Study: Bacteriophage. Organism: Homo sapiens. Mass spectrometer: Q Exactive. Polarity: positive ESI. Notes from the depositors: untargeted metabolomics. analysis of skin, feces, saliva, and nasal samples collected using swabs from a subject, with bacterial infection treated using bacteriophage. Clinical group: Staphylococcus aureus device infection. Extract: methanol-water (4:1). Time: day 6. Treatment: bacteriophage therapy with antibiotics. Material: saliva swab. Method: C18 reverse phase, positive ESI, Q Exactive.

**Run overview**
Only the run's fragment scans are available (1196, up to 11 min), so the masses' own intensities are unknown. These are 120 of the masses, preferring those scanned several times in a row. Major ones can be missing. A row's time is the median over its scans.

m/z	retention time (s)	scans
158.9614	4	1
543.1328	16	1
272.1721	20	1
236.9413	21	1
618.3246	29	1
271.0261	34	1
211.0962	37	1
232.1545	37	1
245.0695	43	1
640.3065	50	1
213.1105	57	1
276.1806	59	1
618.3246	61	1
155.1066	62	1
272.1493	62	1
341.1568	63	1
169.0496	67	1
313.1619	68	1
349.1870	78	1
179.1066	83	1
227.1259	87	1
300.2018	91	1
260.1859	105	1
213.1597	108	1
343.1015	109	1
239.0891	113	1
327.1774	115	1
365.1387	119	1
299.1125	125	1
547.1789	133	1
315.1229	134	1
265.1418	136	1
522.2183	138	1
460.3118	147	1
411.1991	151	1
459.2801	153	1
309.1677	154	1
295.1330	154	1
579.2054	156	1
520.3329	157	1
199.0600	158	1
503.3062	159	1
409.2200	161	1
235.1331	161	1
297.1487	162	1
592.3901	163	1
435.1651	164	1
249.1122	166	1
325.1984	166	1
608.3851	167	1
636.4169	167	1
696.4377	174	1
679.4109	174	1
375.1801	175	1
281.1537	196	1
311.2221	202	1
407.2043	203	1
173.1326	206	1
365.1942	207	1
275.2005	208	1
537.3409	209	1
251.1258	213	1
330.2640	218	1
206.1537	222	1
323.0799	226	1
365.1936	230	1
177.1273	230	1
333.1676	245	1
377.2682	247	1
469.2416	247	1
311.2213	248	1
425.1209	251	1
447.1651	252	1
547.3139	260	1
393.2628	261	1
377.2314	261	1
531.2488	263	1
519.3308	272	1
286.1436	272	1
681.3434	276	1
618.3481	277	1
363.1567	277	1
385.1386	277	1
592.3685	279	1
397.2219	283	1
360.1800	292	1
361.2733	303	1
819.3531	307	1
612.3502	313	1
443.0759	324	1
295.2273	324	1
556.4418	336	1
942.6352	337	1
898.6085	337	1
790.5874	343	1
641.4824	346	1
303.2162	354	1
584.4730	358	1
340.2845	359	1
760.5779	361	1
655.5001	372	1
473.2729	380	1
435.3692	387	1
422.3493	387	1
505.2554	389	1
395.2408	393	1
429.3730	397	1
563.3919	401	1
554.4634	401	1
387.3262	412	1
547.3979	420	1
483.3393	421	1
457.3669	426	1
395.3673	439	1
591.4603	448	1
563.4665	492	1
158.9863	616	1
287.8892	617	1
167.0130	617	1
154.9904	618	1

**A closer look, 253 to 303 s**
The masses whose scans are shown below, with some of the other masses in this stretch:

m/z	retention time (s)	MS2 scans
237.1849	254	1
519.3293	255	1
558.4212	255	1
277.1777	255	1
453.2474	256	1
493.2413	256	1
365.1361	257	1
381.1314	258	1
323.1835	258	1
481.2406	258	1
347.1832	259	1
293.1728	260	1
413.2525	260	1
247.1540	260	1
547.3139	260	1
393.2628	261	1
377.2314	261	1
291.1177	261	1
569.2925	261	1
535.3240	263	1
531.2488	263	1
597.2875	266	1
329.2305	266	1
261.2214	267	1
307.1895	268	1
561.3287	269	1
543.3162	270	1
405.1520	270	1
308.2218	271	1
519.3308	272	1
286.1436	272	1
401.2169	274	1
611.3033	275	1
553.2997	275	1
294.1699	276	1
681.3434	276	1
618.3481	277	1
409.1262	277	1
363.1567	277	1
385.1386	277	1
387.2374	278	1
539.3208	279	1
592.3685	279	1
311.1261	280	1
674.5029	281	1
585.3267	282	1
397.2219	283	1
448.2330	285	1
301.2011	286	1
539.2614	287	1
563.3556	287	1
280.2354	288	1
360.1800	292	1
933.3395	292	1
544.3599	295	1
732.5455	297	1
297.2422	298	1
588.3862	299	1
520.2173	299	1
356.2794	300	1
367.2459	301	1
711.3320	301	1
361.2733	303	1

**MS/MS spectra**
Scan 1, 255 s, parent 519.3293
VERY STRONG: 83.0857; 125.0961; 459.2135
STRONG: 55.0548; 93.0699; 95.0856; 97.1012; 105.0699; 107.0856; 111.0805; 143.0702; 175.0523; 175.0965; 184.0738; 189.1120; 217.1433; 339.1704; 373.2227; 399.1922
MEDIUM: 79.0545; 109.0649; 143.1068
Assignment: Small ions: 143.1068 C8H15O2+, 143.0702 C7H11O3+, 125.0961 C8H13O+, 111.0805 C7H11O+, 109.0649 C7H9O+, 107.0856 C8H11+, 105.0699 C8H9+, 97.1012 C7H13+, 95.0856 C7H11+, 93.0699 C7H9+, 83.0857 C6H11+, 79.0545 C6H7+, 55.0548 C4H7+.

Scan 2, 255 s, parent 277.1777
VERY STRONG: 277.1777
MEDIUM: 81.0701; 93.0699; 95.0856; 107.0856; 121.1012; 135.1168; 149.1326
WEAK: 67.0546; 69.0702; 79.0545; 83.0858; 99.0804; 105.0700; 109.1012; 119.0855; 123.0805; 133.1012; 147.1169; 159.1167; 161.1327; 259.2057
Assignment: Best ion formula, uncertain: C15H26NaO3+. This scan alone may not settle the call.
Peak assignments: 67.0546: C5H7+; 69.0702: C5H9+; 79.0545: C6H7+; 81.0701: C6H9+; 83.0858: C6H11+; 93.0699: C7H9+; 95.0856: C7H11+; 99.0804: C6H11O+; 105.0700: C8H9+; 107.0856: C8H11+; 109.1012: C8H13+; 119.0855: C9H11+; 121.1012: C9H13+; 123.0805: C8H11O+; 133.1012: C10H13+; 135.1168: C10H15+; 147.1169: C11H15+; 149.1326: C11H17+; 159.1167: C12H15+; 161.1327: C12H17+; 277.1777: C15H26NaO3+ (precursor)

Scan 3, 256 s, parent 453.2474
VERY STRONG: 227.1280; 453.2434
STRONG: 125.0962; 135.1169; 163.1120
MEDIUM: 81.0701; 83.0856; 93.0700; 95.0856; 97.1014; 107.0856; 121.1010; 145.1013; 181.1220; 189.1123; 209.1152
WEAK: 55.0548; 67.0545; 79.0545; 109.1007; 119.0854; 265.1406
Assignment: The ion at 227.1280 would be the monomer if this is a proton-bound dimer. Formula candidates: C24H37O8+, score 0.47. Small ions: 163.1120 C11H15O+, 145.1013 C11H13+, 135.1169 C10H15+, 125.0962 C8H13O+, 121.1010 C9H13+, 119.0854 C9H11+, 109.1007 C8H13+, 107.0856 C8H11+, 97.1014 C7H13+, 95.0856 C7H11+, 93.0700 C7H9+, 83.0856 C6H11+, 81.0701 C6H9+, 79.0545 C6H7+, 67.0545 C5H7+, 55.0548 C4H7+.

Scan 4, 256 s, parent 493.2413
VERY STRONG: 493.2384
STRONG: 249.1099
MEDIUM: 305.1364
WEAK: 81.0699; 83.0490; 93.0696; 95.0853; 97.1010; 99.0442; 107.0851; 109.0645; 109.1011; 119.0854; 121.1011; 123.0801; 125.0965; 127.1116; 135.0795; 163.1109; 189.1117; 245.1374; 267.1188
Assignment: Ion C24H38NaO9+, likely [M+Na]+ of C24H38O9; structure open.
Peak assignments: 81.0699: C6H9+; 83.0490: C5H7O+; 93.0696: C7H9+; 95.0853: C7H11+; 97.1010: C7H13+; 99.0442: C5H7O2+; 107.0851: C8H11+; 109.0645: C7H9O+; 109.1011: C8H13+; 119.0854: C9H11+; 121.1011: C9H13+; 123.0801: C8H11O+; 125.0965: C8H13O+; 127.1116: C8H15O+; 163.1109: C11H15O+; 189.1117: C9H17O4+; 249.1099: C12H18NaO4+; 305.1364: C15H22NaO5+; 493.2384: C24H38NaO9+ (precursor)

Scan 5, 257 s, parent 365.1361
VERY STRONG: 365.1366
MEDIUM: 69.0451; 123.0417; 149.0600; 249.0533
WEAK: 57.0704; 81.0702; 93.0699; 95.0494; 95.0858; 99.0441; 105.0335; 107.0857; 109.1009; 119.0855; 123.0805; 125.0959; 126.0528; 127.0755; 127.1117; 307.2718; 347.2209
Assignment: Best ion formula, uncertain: C20H22NaO5+.
Peak assignments: 57.0704: C4H9+; 81.0702: C6H9+; 93.0699: C7H9+; 95.0494: C6H7O+; 95.0858: C7H11+; 99.0441: C5H7O2+; 105.0335: C7H5O+; 107.0857: C8H11+; 109.1009: C8H13+; 119.0855: C9H11+; 123.0417: C5H8NaO2+; 123.0805: C8H11O+; 125.0959: C8H13O+; 127.0755: C7H11O2+; 127.1117: C8H15O+; 149.0600: C9H9O2+; 249.0533: C14H10NaO3+; 365.1366: C20H22NaO5+ (precursor)

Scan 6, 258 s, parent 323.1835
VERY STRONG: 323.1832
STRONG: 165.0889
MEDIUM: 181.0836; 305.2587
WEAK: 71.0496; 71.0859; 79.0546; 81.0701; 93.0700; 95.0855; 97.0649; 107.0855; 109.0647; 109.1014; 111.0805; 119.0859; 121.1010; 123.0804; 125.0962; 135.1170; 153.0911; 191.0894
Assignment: Small ions: 125.0962 C8H13O+, 123.0804 C8H11O+, 121.1010 C9H13+, 119.0859 C9H11+, 111.0805 C7H11O+, 109.1014 C8H13+, 109.0647 C7H9O+, 107.0855 C8H11+, 95.0855 C7H11+, 93.0700 C7H9+, 81.0701 C6H9+, 79.0546 C6H7+, 71.0496 C4H7O+.

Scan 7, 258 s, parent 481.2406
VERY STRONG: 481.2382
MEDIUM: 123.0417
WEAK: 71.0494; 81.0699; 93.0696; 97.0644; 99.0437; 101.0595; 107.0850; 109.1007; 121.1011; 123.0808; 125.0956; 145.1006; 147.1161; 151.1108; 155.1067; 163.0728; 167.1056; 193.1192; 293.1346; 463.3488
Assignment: Small ions: 155.1067 C9H15O2+, 123.0808 C8H11O+, 121.1011 C9H13+, 109.1007 C8H13+, 101.0595 C5H9O2+, 93.0696 C7H9+, 81.0699 C6H9+, 71.0494 C4H7O+.

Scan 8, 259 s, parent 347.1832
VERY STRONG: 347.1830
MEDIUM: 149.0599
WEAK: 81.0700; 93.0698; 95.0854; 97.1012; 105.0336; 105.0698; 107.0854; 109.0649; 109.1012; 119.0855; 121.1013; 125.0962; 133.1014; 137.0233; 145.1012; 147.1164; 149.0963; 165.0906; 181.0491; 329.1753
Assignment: Formula candidates: C18H28NaO5+, score 0.38. Small ions: 149.0963 C10H13O+, 147.1164 C11H15+, 145.1012 C11H13+, 133.1014 C10H13+, 125.0962 C8H13O+, 121.1013 C9H13+, 119.0855 C9H11+, 109.1012 C8H13+, 109.0649 C7H9O+, 107.0854 C8H11+, 105.0698 C8H9+, 97.1012 C7H13+, 95.0854 C7H11+, 93.0698 C7H9+, 81.0700 C6H9+.

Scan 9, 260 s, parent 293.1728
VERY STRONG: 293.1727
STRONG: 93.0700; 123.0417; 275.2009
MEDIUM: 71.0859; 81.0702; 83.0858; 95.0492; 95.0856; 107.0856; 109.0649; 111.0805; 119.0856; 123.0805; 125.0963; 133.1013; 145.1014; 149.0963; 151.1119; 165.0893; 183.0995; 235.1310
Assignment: Best ion formula, uncertain: C15H26NaO4+. This spectrum alone may not be enough to confirm it.
Peak assignments: 71.0859: C5H11+; 81.0702: C6H9+; 83.0858: C6H11+; 93.0700: C7H9+; 95.0492: C6H7O+; 95.0856: C7H11+; 107.0856: C8H11+; 109.0649: C7H9O+; 111.0805: C7H11O+; 119.0856: C9H11+; 123.0417: C5H8NaO2+; 123.0805: C8H11O+; 125.0963: C8H13O+; 133.1013: C10H13+; 145.1014: C11H13+; 149.0963: C10H13O+; 151.1119: C10H15O+; 165.0893: C8H14NaO2+; 183.0995: C8H16NaO3+; 235.1310: C12H20NaO3+ (C3H6O lost); 293.1727: C15H26NaO4+ (precursor)

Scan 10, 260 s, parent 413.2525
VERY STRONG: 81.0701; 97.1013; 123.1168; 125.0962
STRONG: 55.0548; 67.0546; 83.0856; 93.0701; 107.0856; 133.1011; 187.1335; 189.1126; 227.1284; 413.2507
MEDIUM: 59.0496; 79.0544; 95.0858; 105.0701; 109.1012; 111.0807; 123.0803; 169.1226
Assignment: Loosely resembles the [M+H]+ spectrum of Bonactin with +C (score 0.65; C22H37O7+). Formula candidates: C22H37O7+, score 0.58. If C22H37O7+: fragment formulas: 227.1284 C12H19O4+, 189.1126 C9H17O4+, 187.1335 C10H19O3+, 169.1226 C10H17O2+, 133.1011 C10H13+, 125.0962 C8H13O+, 123.1168 C9H15+, 123.0803 C8H11O+, 111.0807 C7H11O+, 109.1012 C8H13+, 107.0856 C8H11+, 105.0701 C8H9+, 97.1013 C7H13+, 95.0858 C7H11+, 93.0701 C7H9+, 83.0856 C6H11+, 81.0701 C6H9+, 79.0544 C6H7+, 67.0546 C5H7+, 59.0496 C3H7O+, 55.0548 C4H7+.

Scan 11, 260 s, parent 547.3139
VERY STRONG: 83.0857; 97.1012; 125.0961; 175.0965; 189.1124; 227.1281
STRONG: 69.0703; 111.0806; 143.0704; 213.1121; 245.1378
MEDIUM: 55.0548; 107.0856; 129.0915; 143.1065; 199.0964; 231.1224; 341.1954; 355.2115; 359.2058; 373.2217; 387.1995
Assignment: Best ion formula, uncertain: C27H47O11+.
Peak assignments: 55.0548: C4H7+; 69.0703: C5H9+; 83.0857: C6H11+; 97.1012: C7H13+; 107.0856: C8H11+; 111.0806: C7H11O+; 125.0961: C8H13O+; 129.0915: C7H13O2+; 143.0704: C7H11O3+; 143.1065: C8H15O2+; 175.0965: C8H15O4+; 189.1124: C9H17O4+; 199.0964: C10H15O4+; 213.1121: C11H17O4+; 227.1281: C12H19O4+; 231.1224: C11H19O5+; 245.1378: C12H21O5+; 341.1954: C18H29O6+; 355.2115: C19H31O6+; 359.2058: C18H31O7+; 373.2217: C19H33O7+

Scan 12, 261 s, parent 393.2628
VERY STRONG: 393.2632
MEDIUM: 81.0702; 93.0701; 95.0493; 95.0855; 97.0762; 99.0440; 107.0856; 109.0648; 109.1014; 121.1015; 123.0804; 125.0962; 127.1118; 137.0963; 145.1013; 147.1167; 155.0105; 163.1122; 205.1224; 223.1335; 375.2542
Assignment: Ion formula C23H37O5+; adduct and structure open.
Peak assignments: 81.0702: C6H9+; 93.0701: C7H9+; 95.0493: C6H7O+; 95.0855: C7H11+; 99.0440: C5H7O2+; 107.0856: C8H11+; 109.0648: C7H9O+; 109.1014: C8H13+; 121.1015: C9H13+; 123.0804: C8H11O+; 125.0962: C8H13O+; 127.1118: C8H15O+; 137.0963: C9H13O+; 145.1013: C11H13+; 147.1167: C11H15+; 163.1122: C11H15O+; 205.1224: C13H17O2+; 223.1335: C13H19O3+; 375.2542: C23H35O4+ (H2O lost); 393.2632: C23H37O5+ (precursor)

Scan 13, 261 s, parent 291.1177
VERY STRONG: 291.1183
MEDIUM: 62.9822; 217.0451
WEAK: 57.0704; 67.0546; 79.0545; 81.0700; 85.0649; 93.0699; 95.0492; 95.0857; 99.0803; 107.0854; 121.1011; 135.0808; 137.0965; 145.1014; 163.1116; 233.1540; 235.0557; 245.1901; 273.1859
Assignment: Neutral losses: C4H8 to 235.0557. Small ions: 163.1116 C11H15O+, 145.1014 C11H13+, 137.0965 C9H13O+, 135.0808 C9H11O+, 121.1011 C9H13+, 107.0854 C8H11+, 99.0803 C6H11O+, 95.0857 C7H11+, 95.0492 C6H7O+, 93.0699 C7H9+, 85.0649 C5H9O+, 81.0700 C6H9+, 79.0545 C6H7+, 67.0546 C5H7+, 57.0704 C4H9+.

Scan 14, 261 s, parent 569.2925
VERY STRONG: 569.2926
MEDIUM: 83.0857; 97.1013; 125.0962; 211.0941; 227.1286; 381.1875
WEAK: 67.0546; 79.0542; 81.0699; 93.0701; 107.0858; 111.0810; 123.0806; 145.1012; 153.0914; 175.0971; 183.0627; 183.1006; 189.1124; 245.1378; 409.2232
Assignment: Best ion formula, uncertain: C27H46NaO11+.
Peak assignments: 67.0546: C5H7+; 79.0542: C6H7+; 81.0699: C6H9+; 83.0857: C6H11+; 93.0701: C7H9+; 97.1013: C7H13+; 107.0858: C8H11+; 111.0810: C7H11O+; 123.0806: C8H11O+; 125.0962: C8H13O+; 145.1012: C11H13+; 153.0914: C9H13O2+; 175.0971: C8H15O4+; 183.0627: C7H12NaO4+; 189.1124: C9H17O4+; 211.0941: C9H16NaO4+; 227.1286: C12H19O4+; 245.1378: C12H21O5+; 381.1875: C18H30NaO7+; 409.2232: C22H33O7+; 569.2926: C27H46NaO11+ (precursor)

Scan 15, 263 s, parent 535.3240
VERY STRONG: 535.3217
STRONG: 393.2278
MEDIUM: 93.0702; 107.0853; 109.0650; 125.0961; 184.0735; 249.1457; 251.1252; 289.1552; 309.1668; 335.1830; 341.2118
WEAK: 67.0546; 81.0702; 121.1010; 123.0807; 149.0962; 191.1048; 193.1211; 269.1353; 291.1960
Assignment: Small ions: 149.0962 C10H13O+, 125.0961 C8H13O+, 123.0807 C8H11O+, 121.1010 C9H13+, 109.0650 C7H9O+, 107.0853 C8H11+, 93.0702 C7H9+, 81.0702 C6H9+, 67.0546 C5H7+.

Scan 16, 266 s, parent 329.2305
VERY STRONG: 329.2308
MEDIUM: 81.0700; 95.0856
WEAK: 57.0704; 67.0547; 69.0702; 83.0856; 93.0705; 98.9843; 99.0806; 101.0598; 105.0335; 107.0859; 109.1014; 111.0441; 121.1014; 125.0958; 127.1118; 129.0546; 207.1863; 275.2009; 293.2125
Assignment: Ion formula C18H33O5+; adduct and structure open.
Peak assignments: 57.0704: C4H9+; 67.0547: C5H7+; 69.0702: C5H9+; 81.0700: C6H9+; 83.0856: C6H11+; 93.0705: C7H9+; 95.0856: C7H11+; 99.0806: C6H11O+; 101.0598: C5H9O2+; 105.0335: C7H5O+; 107.0859: C8H11+; 109.1014: C8H13+; 111.0441: C6H7O2+; 121.1014: C9H13+; 125.0958: C8H13O+; 127.1118: C8H15O+; 129.0546: C6H9O3+; 275.2009: C18H27O2+ (3 H2O lost); 329.2308: C18H33O5+ (precursor)

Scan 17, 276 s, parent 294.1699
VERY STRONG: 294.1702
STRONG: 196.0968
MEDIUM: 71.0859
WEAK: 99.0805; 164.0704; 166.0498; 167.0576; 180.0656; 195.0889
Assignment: Ion formula C16H24NO4+; adduct and structure open.
Peak assignments: 71.0859: C5H11+; 99.0805: C6H11O+; 166.0498: C8H8NO3+; 180.0656: C9H10NO3+; 196.0968: C10H14NO3+ (C6H10O lost); 294.1702: C16H24NO4+ (precursor)

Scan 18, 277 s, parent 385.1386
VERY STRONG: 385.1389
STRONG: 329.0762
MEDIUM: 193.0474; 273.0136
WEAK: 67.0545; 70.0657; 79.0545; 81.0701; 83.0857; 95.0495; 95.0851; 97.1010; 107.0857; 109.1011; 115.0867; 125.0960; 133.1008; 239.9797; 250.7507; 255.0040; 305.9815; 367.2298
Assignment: Ion C16H27NaO7P+, likely [M+Na]+ of C16H27O7P; structure open. Likely class: Organic phosphoric acids and derivatives.
Ranked candidates for C16H27O7P [M+Na]+: CCCCOP(=O)(OCCCC)Oc1cc(OC)c(O)c(OC)c1 (in silico) 0.12; CCCCOP(=O)(OCCCC)Oc1cc(O)c(OC)c(OC)c1 (in silico) 0.04; other 0.84
Peak assignments: 83.0857: C6H11+; 95.0851: C7H11+; 107.0857: C8H11+; 109.1011: C8H13+; 125.0960: C8H13O+; 193.0474: C8H10NaO4+; 273.0136: C8H11NaO7P+; 329.0762: C12H19NaO7P+ (C4H8 lost); 385.1389: C16H27NaO7P+ (precursor)

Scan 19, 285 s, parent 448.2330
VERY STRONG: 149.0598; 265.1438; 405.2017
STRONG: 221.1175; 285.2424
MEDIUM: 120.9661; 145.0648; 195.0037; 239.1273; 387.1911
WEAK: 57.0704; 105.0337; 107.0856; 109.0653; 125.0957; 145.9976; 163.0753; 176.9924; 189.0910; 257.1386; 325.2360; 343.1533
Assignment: Ion C24H34NO7+, likely [M+NH4]+ of C24H30O7; structure open. This scan alone may not settle the call.
Peak assignments: 105.0337: C7H5O+; 125.0957: C8H13O+; 145.0648: C10H9O+; 149.0598: C9H9O2+; 163.0753: C10H11O2+; 189.0910: C12H13O2+; 221.1175: C13H17O3+; 239.1273: C13H19O4+; 257.1386: C13H21O5+; 265.1438: C15H21O4+; 343.1533: C20H23O5+

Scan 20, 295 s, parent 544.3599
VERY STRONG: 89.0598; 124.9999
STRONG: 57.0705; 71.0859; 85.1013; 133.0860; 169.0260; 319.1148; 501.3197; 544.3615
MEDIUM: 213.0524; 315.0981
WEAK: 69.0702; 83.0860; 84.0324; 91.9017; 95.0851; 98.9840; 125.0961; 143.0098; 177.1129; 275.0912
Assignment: Formula candidates: C25H55NO9P+, score 0.10. Small ions: 133.0860 C6H13O3+, 125.0961 C8H13O+, 95.0851 C7H11+, 89.0598 C4H9O2+, 85.1013 C6H13+, 83.0860 C6H11+, 71.0859 C5H11+, 69.0702 C5H9+, 57.0705 C4H9+. Often a marker: 133.0860 (polyethylene glycol unit), 89.0598 (polyethylene glycol unit); isomers are possible.

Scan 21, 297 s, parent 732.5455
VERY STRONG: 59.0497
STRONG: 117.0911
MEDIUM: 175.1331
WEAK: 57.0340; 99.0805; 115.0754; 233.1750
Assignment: C36H74O13, seen as [M+NH4]+; assigned to PPG (12), CC(O)COC(C)COC(C)COC(C)COC(C)COC(C)COC(C)COC(C)COC(C)COC(C)COC(C)COC(C)CO.
Ranked candidates for C36H74O13 [M+NH4]+: PPG (12), CC(O)COC(C)COC(C)COC(C)COC(C)COC(C)COC(C)COC(C)COC(C)COC(C)COC(C)COC(C)CO 0.95; other 0.05
Peak assignments: 57.0340: C3H5O+; 59.0497: C3H7O+; 115.0754: C6H11O2+; 117.0911: C6H13O2+; 175.1331: C9H19O3+; 233.1750: C12H25O4+

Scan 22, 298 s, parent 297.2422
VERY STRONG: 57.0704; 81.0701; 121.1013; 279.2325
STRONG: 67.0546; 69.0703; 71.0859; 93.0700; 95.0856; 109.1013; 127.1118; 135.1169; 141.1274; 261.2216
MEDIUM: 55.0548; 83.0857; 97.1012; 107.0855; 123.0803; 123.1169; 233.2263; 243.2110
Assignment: Ion formula C18H33O3+; adduct and structure open.
Peak assignments: 55.0548: C4H7+; 57.0704: C4H9+; 67.0546: C5H7+; 69.0703: C5H9+; 71.0859: C5H11+; 81.0701: C6H9+; 83.0857: C6H11+; 93.0700: C7H9+; 95.0856: C7H11+; 97.1012: C7H13+; 107.0855: C8H11+; 109.1013: C8H13+; 121.1013: C9H13+; 123.0803: C8H11O+; 123.1169: C9H15+; 127.1118: C8H15O+; 135.1169: C10H15+; 141.1274: C9H17O+; 233.2263: C17H29+ (CH2O2 + H2O lost); 243.2110: C18H27+ (3 H2O lost); 261.2216: C18H29O+ (2 H2O lost); 279.2325: C18H31O2+ (H2O lost)

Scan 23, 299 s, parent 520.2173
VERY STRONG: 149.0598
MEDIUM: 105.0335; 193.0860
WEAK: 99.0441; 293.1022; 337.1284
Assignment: Ion C26H34NO10+, likely [M+NH4]+ of C26H30O10; structure open.
Ranked candidates for C26H30O10 [M+NH4]+: O=C(CCC(=O)OCCOCCOC(=O)c1ccccc1)OCCOCCOC(=O)c1ccccc1 (in silico) 0.23; other 0.77
Peak assignments: 99.0441: C5H7O2+; 105.0335: C7H5O+; 149.0598: C9H9O2+; 193.0860: C11H13O3+; 337.1284: C17H21O7+

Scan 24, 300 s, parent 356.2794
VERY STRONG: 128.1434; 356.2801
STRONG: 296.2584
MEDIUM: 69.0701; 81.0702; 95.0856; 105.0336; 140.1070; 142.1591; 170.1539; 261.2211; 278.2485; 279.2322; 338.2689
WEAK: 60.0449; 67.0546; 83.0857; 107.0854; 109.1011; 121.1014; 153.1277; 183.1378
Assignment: Ion formula C20H38NO4+; adduct and structure open.
Peak assignments: 60.0449: C2H6NO+; 67.0546: C5H7+; 69.0701: C5H9+; 81.0702: C6H9+; 83.0857: C6H11+; 95.0856: C7H11+; 105.0336: C7H5O+; 107.0854: C8H11+; 109.1011: C8H13+; 121.1014: C9H13+; 128.1434: C8H18N+; 140.1070: C8H14NO+; 142.1591: C9H20N+; 153.1277: C10H17O+; 170.1539: C10H20NO+; 183.1378: C11H19O2+; 261.2211: C18H29O+; 278.2485: C18H32NO+ (C2H6O3 lost); 279.2322: C18H31O2+ (C2H7NO2 lost); 296.2584: C18H34NO2+ (C2H4O2 lost); 338.2689: C20H36NO3+ (H2O lost); 356.2801: C20H38NO4+ (precursor)

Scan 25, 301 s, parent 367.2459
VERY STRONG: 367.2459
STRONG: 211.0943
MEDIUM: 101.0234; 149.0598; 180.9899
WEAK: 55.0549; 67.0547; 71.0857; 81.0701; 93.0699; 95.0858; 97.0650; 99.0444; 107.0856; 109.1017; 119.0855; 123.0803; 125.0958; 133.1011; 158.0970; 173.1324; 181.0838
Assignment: Ion C19H36NaO5+, likely [M+Na]+ of C19H36O5; structure open.
Peak assignments: 55.0549: C4H7+; 67.0547: C5H7+; 71.0857: C5H11+; 81.0701: C6H9+; 93.0699: C7H9+; 95.0858: C7H11+; 97.0650: C6H9O+; 99.0444: C5H7O2+; 101.0234: C4H5O3+; 107.0856: C8H11+; 109.1017: C8H13+; 119.0855: C9H11+; 123.0803: C8H11O+; 125.0958: C8H13O+; 133.1011: C10H13+; 149.0598: C9H9O2+; 173.1324: C13H17+; 181.0838: C8H14NaO3+; 211.0943: C9H16NaO4+; 367.2459: C19H36NaO5+ (precursor)

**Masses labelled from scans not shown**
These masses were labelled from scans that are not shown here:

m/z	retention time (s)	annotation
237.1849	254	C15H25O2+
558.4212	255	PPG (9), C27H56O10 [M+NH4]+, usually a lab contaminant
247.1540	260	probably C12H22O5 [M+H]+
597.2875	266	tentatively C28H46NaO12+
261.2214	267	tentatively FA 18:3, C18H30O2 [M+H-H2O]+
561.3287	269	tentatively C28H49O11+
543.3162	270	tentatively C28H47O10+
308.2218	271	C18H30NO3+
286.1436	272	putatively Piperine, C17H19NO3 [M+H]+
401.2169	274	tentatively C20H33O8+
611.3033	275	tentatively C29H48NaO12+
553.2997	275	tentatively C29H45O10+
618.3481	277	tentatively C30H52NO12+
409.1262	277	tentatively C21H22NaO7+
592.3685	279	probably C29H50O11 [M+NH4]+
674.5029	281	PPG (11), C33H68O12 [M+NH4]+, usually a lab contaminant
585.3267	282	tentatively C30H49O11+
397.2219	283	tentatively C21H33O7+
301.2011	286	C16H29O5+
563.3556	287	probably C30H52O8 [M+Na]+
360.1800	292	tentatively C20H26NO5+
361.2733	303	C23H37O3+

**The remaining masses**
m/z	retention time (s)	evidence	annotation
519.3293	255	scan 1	no label
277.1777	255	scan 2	tentatively C15H26NaO3+
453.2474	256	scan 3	no label
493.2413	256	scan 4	probably C24H38O9 [M+Na]+
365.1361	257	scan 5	tentatively C20H22NaO5+
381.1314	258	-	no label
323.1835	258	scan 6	no label
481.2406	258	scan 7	no label
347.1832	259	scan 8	no label
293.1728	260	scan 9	tentatively C15H26NaO4+
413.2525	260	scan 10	no label
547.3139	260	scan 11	tentatively C27H47O11+
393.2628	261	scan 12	C23H37O5+
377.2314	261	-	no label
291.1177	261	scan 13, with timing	probably [M+2Na-H]+ of the molecule that gives 247.1540 (C12H22O5)
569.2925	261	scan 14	tentatively C27H46NaO11+
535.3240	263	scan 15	no label
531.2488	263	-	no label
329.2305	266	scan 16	C18H33O5+
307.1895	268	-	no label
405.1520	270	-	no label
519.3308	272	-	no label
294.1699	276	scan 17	C16H24NO4+
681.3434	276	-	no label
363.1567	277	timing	probably [M+H]+ of the molecule that gives 385.1386 (C16H27O7P)
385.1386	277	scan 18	probably C16H27O7P [M+Na]+
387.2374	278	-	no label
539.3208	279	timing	probably [M+H-2H2O]+ of the molecule that gives 592.3685 (C29H50O11)
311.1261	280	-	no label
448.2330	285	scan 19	probably C24H30O7 [M+NH4]+
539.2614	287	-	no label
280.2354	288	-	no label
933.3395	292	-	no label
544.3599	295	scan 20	no label
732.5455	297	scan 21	PPG (12), C36H74O13 [M+NH4]+, usually a lab contaminant
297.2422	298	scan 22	C18H33O3+
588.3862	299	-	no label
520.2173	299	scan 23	probably C26H30O10 [M+NH4]+
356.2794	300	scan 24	C20H38NO4+
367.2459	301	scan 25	probably C19H36O5 [M+Na]+
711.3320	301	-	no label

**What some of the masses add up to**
- At 260 s, 2 masses probably come from one molecule, C12H22O5: 247.1540 [M+H]+ and 291.1177 [M+2Na-H]+.
- At 277 s, 2 masses probably come from one molecule, C16H27O7P: 385.1386 [M+Na]+ and 363.1567 [M+H]+.
- At 279 s, 2 masses probably come from one molecule, C29H50O11: 592.3685 [M+NH4]+ and 539.3208 [M+H-2H2O]+.